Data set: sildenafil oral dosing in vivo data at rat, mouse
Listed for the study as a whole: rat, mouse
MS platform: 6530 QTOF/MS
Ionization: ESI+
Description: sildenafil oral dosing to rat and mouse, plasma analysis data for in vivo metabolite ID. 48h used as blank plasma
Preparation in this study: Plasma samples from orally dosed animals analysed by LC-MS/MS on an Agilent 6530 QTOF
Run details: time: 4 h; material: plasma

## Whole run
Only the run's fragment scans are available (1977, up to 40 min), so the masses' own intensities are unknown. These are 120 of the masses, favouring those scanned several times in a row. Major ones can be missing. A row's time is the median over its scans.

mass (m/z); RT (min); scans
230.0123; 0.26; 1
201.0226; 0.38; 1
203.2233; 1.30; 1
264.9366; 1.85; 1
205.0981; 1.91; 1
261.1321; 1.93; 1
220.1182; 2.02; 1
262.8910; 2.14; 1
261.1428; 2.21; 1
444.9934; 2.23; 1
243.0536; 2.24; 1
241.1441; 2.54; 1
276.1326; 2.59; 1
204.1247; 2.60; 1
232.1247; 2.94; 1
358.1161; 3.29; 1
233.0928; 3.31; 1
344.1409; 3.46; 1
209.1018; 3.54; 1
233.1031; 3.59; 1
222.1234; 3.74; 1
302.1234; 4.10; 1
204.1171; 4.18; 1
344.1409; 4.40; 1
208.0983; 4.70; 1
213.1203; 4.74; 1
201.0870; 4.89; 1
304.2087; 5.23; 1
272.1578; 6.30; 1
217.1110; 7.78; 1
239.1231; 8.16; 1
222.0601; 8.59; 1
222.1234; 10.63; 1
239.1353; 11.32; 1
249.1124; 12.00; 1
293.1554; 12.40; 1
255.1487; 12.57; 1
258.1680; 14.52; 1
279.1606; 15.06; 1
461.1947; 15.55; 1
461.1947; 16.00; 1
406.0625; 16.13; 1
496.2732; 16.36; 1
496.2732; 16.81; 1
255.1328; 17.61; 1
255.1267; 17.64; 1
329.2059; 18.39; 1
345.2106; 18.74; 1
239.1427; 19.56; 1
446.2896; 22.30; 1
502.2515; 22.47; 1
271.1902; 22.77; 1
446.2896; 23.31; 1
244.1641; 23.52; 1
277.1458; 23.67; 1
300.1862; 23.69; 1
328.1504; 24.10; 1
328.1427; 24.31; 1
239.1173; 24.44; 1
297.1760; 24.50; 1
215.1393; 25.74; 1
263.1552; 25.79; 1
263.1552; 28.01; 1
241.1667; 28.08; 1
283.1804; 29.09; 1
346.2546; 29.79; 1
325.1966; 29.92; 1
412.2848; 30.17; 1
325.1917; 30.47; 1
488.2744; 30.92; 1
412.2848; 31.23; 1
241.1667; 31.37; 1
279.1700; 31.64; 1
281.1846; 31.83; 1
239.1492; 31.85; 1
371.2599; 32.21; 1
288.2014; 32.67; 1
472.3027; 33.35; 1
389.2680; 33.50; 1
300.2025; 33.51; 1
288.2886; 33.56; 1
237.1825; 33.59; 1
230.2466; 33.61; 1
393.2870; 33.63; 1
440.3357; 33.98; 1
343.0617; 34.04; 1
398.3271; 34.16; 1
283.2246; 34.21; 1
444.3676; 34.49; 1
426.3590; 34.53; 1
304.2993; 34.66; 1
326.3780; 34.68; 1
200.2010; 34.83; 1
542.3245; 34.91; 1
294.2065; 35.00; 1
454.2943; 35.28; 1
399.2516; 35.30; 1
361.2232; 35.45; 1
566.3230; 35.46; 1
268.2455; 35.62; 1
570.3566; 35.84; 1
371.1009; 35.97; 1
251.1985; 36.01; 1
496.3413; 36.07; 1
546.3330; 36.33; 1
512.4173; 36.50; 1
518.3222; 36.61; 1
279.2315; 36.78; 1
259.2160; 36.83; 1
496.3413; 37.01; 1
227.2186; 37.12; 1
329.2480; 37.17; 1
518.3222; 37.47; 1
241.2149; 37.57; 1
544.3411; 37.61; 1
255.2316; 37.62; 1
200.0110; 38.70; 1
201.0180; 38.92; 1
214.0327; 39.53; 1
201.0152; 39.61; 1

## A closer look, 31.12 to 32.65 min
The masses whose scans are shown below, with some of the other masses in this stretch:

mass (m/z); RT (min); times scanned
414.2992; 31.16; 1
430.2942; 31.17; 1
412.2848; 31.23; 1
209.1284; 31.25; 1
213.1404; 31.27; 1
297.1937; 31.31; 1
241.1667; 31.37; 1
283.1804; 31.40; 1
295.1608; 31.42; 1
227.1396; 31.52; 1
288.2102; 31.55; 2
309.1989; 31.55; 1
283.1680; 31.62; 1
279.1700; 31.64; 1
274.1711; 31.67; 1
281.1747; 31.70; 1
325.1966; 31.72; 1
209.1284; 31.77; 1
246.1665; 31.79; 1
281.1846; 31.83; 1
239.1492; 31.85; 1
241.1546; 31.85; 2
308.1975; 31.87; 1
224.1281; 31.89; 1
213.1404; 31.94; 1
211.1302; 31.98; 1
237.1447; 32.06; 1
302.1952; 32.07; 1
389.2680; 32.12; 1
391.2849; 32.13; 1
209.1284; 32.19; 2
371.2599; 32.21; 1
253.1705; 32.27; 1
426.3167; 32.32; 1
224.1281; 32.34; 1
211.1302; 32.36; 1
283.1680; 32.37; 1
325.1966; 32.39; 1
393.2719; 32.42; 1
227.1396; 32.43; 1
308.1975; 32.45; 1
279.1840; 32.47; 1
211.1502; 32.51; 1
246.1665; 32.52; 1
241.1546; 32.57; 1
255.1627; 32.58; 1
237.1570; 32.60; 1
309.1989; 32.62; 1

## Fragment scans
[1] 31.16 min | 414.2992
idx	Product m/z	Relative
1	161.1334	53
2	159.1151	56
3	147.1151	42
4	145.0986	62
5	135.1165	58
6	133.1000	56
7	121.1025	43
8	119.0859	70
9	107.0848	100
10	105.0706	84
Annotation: Composition C26H40NO3+; not identified further. (p = 0.99).
Annotated peaks:
- 105.0706 C8H9+
- 107.0848 C8H11+
- 119.0859 C9H11+
- 133.1000 C10H13+
- 135.1165 C10H15+
- 161.1334 C12H17+

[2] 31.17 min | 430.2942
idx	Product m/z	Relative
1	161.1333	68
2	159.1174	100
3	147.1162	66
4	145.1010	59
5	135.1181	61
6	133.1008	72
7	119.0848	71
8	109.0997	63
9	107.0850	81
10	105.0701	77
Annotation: Tentative composition C26H40NO4+. This ion alone may not settle the call. (p = 0.86).
Annotated peaks:
- 105.0701 C8H9+
- 107.0850 C8H11+
- 119.0848 C9H11+
- 133.1008 C10H13+
- 135.1181 C10H15+
- 145.1010 C11H13+
- 147.1162 C11H15+
- 159.1174 C12H15+
- 161.1333 C12H17+

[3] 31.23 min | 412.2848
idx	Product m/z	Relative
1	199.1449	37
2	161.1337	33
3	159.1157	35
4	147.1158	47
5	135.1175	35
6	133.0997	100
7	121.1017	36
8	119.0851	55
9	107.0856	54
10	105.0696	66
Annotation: Composition C26H38NO3+; not identified further.

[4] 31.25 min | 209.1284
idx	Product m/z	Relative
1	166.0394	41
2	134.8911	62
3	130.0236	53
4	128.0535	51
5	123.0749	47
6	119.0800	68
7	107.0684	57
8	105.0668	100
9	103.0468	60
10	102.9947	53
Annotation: Tentative composition C11H17N2O2+. Some main peaks are unassigned, so the spectrum may be mixed.

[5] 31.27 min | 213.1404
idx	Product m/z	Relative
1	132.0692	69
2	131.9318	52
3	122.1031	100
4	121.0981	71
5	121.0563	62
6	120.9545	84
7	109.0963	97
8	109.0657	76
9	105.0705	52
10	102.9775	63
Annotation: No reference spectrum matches. No formula scored well. Fragments with one fitting formula: 105.0705 C8H9+.

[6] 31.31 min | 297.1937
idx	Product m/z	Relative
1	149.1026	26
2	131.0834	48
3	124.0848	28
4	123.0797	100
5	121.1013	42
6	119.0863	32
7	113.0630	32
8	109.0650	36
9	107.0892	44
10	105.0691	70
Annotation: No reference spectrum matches. No formula scored well. Fragments with one fitting formula: 121.1013 C9H13+, 119.0863 C9H11+.

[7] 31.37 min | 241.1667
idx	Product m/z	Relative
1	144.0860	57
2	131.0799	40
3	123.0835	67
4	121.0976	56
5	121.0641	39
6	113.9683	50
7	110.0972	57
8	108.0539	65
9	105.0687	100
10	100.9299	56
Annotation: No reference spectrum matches. No formula scored well. Fragments with one fitting formula: 110.0972 C7H12N+.

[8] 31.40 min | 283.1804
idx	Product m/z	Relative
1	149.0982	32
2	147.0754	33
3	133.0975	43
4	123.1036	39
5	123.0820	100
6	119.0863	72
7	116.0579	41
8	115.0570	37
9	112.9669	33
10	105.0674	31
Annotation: Tentative composition C18H23N2O+. Some main peaks are unassigned, so the spectrum may be mixed.

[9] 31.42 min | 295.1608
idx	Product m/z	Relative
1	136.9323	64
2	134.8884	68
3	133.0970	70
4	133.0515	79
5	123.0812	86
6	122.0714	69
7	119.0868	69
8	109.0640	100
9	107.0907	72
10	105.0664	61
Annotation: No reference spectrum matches. No formula scored well.

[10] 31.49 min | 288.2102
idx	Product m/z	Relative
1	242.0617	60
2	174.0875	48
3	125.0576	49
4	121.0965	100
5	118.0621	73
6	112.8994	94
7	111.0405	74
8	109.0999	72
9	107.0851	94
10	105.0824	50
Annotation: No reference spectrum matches. No formula scored well.

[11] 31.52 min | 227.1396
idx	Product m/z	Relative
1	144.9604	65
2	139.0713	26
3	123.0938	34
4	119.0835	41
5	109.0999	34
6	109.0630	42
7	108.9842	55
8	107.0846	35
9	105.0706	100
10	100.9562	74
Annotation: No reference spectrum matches. No formula scored well. Fragments with one fitting formula: 105.0706 C8H9+.

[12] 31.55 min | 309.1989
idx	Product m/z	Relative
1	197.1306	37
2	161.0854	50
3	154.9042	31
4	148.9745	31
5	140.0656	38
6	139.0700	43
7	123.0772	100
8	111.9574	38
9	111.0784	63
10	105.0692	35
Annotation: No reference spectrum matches. No formula scored well.

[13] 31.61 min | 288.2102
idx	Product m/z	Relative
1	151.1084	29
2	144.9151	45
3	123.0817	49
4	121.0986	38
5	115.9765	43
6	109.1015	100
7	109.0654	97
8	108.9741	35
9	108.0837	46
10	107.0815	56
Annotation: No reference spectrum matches. No formula scored well. Fragments with one fitting formula: 109.1015 C8H13+.

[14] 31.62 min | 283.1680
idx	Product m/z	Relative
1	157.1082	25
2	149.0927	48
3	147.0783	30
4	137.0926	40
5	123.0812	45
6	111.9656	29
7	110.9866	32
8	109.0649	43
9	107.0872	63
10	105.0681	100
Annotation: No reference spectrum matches. No formula scored well.

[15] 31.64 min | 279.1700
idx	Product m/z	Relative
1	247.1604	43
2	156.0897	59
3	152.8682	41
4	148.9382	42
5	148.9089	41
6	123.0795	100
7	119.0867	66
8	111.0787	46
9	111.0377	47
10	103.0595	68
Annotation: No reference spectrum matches. No formula scored well. Fragments with one fitting formula: 119.0867 C9H11+.

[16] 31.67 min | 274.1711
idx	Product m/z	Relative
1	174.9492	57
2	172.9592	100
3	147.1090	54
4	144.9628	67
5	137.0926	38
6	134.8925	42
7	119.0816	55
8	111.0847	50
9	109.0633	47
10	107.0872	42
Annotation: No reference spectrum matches. No formula scored well.

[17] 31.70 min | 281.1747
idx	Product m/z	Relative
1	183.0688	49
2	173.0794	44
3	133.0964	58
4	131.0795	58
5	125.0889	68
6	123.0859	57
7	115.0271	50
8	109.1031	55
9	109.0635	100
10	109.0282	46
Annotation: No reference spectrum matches. No formula scored well. Fragments with one fitting formula: 133.0964 C5H13N2O2+.

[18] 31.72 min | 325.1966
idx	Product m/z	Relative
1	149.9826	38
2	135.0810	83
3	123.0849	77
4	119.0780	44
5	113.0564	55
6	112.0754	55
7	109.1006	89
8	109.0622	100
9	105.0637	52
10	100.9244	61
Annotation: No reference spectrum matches. No formula scored well.

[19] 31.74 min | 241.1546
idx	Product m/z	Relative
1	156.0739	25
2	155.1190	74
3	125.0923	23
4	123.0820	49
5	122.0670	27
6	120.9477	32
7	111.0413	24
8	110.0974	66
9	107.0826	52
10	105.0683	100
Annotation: Tentative composition C12H21N2O3+. Some main peaks are unassigned, so the spectrum may be mixed.

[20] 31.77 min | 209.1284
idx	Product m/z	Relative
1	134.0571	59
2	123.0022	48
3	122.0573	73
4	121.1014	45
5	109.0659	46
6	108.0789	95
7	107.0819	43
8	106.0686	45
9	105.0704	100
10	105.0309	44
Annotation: Tentative composition C11H17N2O2+. Some main peaks are unassigned, so the spectrum may be mixed.

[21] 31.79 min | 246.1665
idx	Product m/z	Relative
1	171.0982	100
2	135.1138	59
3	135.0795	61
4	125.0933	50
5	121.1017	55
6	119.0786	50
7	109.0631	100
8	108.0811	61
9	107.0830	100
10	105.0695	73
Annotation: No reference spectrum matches. No formula scored well.

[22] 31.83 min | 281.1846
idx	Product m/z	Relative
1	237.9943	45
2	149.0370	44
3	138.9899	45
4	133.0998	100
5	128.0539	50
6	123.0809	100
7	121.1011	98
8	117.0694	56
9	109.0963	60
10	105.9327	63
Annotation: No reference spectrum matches. No formula scored well. Fragments with one fitting formula: 121.1011 C9H13+.

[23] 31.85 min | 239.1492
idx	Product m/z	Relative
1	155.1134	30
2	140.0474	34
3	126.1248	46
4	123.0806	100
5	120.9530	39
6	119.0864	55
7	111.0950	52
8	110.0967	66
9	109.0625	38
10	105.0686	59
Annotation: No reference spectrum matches. No formula scored well. Fragments with one fitting formula: 119.0864 C9H11+, 110.0967 C7H12N+.

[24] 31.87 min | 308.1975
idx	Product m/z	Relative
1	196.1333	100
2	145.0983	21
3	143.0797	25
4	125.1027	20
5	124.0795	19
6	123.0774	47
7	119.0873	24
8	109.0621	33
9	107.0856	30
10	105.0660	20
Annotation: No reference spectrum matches. No formula scored well. Fragments with one fitting formula: 107.0856 C8H11+.

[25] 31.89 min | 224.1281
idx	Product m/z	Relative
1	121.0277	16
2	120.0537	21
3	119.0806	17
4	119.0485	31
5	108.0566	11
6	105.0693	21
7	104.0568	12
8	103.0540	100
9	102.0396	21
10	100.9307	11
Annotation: Composition C12H18NO3+; not identified further. (p = 0.94).
Annotated peaks:
- 103.0540 C8H7+
- 105.0693 C8H9+
- 108.0566 C7H8O+•
- 119.0485 C8H7O+
- 121.0277 C7H5O2+

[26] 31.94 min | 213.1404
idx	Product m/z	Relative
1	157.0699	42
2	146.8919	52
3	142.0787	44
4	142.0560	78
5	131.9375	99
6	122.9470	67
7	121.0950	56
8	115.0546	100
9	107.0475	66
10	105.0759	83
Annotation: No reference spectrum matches. No formula scored well. Fragments with one fitting formula: 115.0546 C9H7+.

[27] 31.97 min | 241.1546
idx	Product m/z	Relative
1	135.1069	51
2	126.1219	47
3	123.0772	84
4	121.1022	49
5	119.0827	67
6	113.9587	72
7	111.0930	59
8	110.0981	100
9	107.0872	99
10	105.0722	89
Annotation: Tentative composition C12H21N2O3+. Some main peaks are unassigned, so the spectrum may be mixed.

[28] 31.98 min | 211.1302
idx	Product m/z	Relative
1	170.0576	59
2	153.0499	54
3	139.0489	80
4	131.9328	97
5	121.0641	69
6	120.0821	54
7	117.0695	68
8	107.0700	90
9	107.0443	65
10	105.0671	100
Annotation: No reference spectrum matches. No formula scored well. Fragments with one fitting formula: 107.0700 C4H11O3+.

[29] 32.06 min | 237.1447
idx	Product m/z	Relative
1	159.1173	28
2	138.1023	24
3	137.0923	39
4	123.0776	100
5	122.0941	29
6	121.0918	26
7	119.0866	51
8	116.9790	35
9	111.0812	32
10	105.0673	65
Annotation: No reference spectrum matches. No formula scored well. Fragments with one fitting formula: 119.0866 C9H11+.

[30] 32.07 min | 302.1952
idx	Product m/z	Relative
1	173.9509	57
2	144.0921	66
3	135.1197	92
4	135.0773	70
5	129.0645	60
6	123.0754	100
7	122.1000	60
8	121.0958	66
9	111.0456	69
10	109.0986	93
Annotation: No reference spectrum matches. No formula scored well.

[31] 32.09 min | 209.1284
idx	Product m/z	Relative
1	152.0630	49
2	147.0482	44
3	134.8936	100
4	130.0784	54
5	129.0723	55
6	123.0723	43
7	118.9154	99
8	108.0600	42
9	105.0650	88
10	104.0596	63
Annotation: Tentative composition C11H17N2O2+. Some main peaks are unassigned, so the spectrum may be mixed.

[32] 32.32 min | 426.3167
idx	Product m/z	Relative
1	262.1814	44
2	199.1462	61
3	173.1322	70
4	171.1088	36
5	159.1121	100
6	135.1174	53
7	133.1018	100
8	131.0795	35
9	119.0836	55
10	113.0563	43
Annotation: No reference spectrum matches. No formula scored well. Fragments with one fitting formula: 173.1322 C13H17+, 135.1174 C10H15+, 133.1018 C10H13+.

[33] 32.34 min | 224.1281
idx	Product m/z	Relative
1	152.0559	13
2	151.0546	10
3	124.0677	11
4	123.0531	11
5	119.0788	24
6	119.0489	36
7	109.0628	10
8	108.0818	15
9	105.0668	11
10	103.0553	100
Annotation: Composition C12H18NO3+; not identified further. (p = 0.94).
Annotated peaks:
- 103.0553 C8H7+
- 108.0818 C7H10N+
- 119.0489 C8H7O+

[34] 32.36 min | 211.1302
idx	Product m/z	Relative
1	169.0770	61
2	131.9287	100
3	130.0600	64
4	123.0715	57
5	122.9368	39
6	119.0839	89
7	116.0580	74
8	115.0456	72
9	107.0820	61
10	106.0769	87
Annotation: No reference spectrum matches. No formula scored well.

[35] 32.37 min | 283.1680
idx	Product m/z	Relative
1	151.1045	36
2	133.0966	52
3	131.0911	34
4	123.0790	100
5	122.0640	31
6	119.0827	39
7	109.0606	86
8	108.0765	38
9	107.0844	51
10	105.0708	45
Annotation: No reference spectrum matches. No formula scored well. Fragments with one fitting formula: 133.0966 C5H13N2O2+, 105.0708 C8H9+.

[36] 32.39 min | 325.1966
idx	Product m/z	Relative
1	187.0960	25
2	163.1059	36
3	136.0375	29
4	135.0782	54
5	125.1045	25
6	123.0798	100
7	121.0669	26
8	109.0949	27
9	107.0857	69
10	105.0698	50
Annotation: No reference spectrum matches. No formula scored well. Fragments with one fitting formula: 107.0857 C8H11+, 105.0698 C8H9+.

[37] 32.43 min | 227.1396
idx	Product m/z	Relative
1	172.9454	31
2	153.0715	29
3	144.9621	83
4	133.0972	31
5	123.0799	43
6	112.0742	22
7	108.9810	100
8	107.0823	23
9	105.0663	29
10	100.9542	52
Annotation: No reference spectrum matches. No formula scored well.

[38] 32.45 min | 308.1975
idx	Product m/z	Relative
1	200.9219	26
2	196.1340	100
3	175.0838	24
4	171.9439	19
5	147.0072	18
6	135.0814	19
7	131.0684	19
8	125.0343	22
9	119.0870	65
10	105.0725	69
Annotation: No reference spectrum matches. No formula scored well. Fragments with one fitting formula: 135.0814 C9H11O+.

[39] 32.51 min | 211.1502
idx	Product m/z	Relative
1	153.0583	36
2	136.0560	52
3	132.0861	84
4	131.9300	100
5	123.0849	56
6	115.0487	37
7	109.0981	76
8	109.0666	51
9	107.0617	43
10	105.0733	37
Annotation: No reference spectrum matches. No formula scored well.

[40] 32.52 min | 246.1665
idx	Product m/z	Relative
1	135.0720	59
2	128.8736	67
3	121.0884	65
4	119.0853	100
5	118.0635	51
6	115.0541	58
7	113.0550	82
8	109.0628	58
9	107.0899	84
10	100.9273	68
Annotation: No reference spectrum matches. No formula scored well.

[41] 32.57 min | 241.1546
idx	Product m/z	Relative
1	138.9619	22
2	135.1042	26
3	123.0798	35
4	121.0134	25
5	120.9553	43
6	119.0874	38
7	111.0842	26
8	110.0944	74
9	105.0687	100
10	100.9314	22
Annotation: Tentative composition C12H21N2O3+. Some main peaks are unassigned, so the spectrum may be mixed.

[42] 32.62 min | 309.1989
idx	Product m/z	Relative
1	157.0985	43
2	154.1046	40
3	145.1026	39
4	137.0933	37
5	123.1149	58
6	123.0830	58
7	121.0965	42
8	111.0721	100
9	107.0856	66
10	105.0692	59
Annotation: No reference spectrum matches. No formula scored well. Fragments with one fitting formula: 107.0856 C8H11+.

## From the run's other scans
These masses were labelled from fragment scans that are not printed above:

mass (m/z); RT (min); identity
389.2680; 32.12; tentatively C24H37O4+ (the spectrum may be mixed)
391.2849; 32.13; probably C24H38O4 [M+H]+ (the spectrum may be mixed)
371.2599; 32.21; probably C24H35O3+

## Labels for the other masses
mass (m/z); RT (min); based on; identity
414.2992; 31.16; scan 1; C26H40NO3+
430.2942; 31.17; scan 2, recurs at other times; tentatively C26H40NO4+ (perhaps background, or a peak's tail)
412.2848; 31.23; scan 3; probably C26H38NO3+
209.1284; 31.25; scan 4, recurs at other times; tentatively C11H17N2O2+ (the spectrum may be mixed) (perhaps background, or a peak's tail)
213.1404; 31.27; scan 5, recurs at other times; unknown (perhaps background, or a peak's tail)
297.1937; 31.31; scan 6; unknown
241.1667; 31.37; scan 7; unknown
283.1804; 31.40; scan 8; tentatively C18H23N2O+ (the spectrum may be mixed)
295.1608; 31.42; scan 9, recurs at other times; unknown (perhaps background, or a peak's tail)
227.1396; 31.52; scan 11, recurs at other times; unknown (perhaps background, or a peak's tail)
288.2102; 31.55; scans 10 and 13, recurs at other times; unknown (perhaps background, or a peak's tail)
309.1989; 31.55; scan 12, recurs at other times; unknown (perhaps background, or a peak's tail)
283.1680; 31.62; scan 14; unknown
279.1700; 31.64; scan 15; unknown
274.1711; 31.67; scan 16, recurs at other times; unknown (perhaps background, or a peak's tail)
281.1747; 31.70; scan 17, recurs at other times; unknown (perhaps background, or a peak's tail)
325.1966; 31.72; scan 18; unknown
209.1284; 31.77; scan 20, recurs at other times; tentatively C11H17N2O2+ (the spectrum may be mixed) (perhaps background, or a peak's tail)
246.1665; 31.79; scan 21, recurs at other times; unknown (perhaps background, or a peak's tail)
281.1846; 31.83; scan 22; unknown
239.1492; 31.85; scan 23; unknown
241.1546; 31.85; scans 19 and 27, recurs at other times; tentatively C12H21N2O3+ (the spectrum may be mixed) (perhaps background, or a peak's tail)
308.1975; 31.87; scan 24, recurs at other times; unknown (perhaps background, or a peak's tail)
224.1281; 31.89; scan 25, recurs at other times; C12H18NO3+ (perhaps background, or a peak's tail)
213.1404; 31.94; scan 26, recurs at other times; unknown (perhaps background, or a peak's tail)
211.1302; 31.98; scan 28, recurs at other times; unknown (perhaps background, or a peak's tail)
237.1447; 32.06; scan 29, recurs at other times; unknown (perhaps background, or a peak's tail)
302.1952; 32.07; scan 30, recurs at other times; unknown (perhaps background, or a peak's tail)
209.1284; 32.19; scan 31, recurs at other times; tentatively C11H17N2O2+ (the spectrum may be mixed) (perhaps background, or a peak's tail)
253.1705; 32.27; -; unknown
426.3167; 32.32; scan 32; unknown
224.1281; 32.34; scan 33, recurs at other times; C12H18NO3+ (perhaps background, or a peak's tail)
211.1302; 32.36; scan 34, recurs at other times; unknown (perhaps background, or a peak's tail)
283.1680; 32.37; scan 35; unknown
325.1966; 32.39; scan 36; unknown
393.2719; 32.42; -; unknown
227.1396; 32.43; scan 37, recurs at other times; unknown (perhaps background, or a peak's tail)
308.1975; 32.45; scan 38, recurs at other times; unknown (perhaps background, or a peak's tail)
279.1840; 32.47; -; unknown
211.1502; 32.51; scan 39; unknown
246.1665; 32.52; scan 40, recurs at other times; unknown (perhaps background, or a peak's tail)
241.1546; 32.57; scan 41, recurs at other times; tentatively C12H21N2O3+ (the spectrum may be mixed) (perhaps background, or a peak's tail)
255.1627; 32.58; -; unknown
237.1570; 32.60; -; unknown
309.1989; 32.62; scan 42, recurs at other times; unknown (perhaps background, or a peak's tail)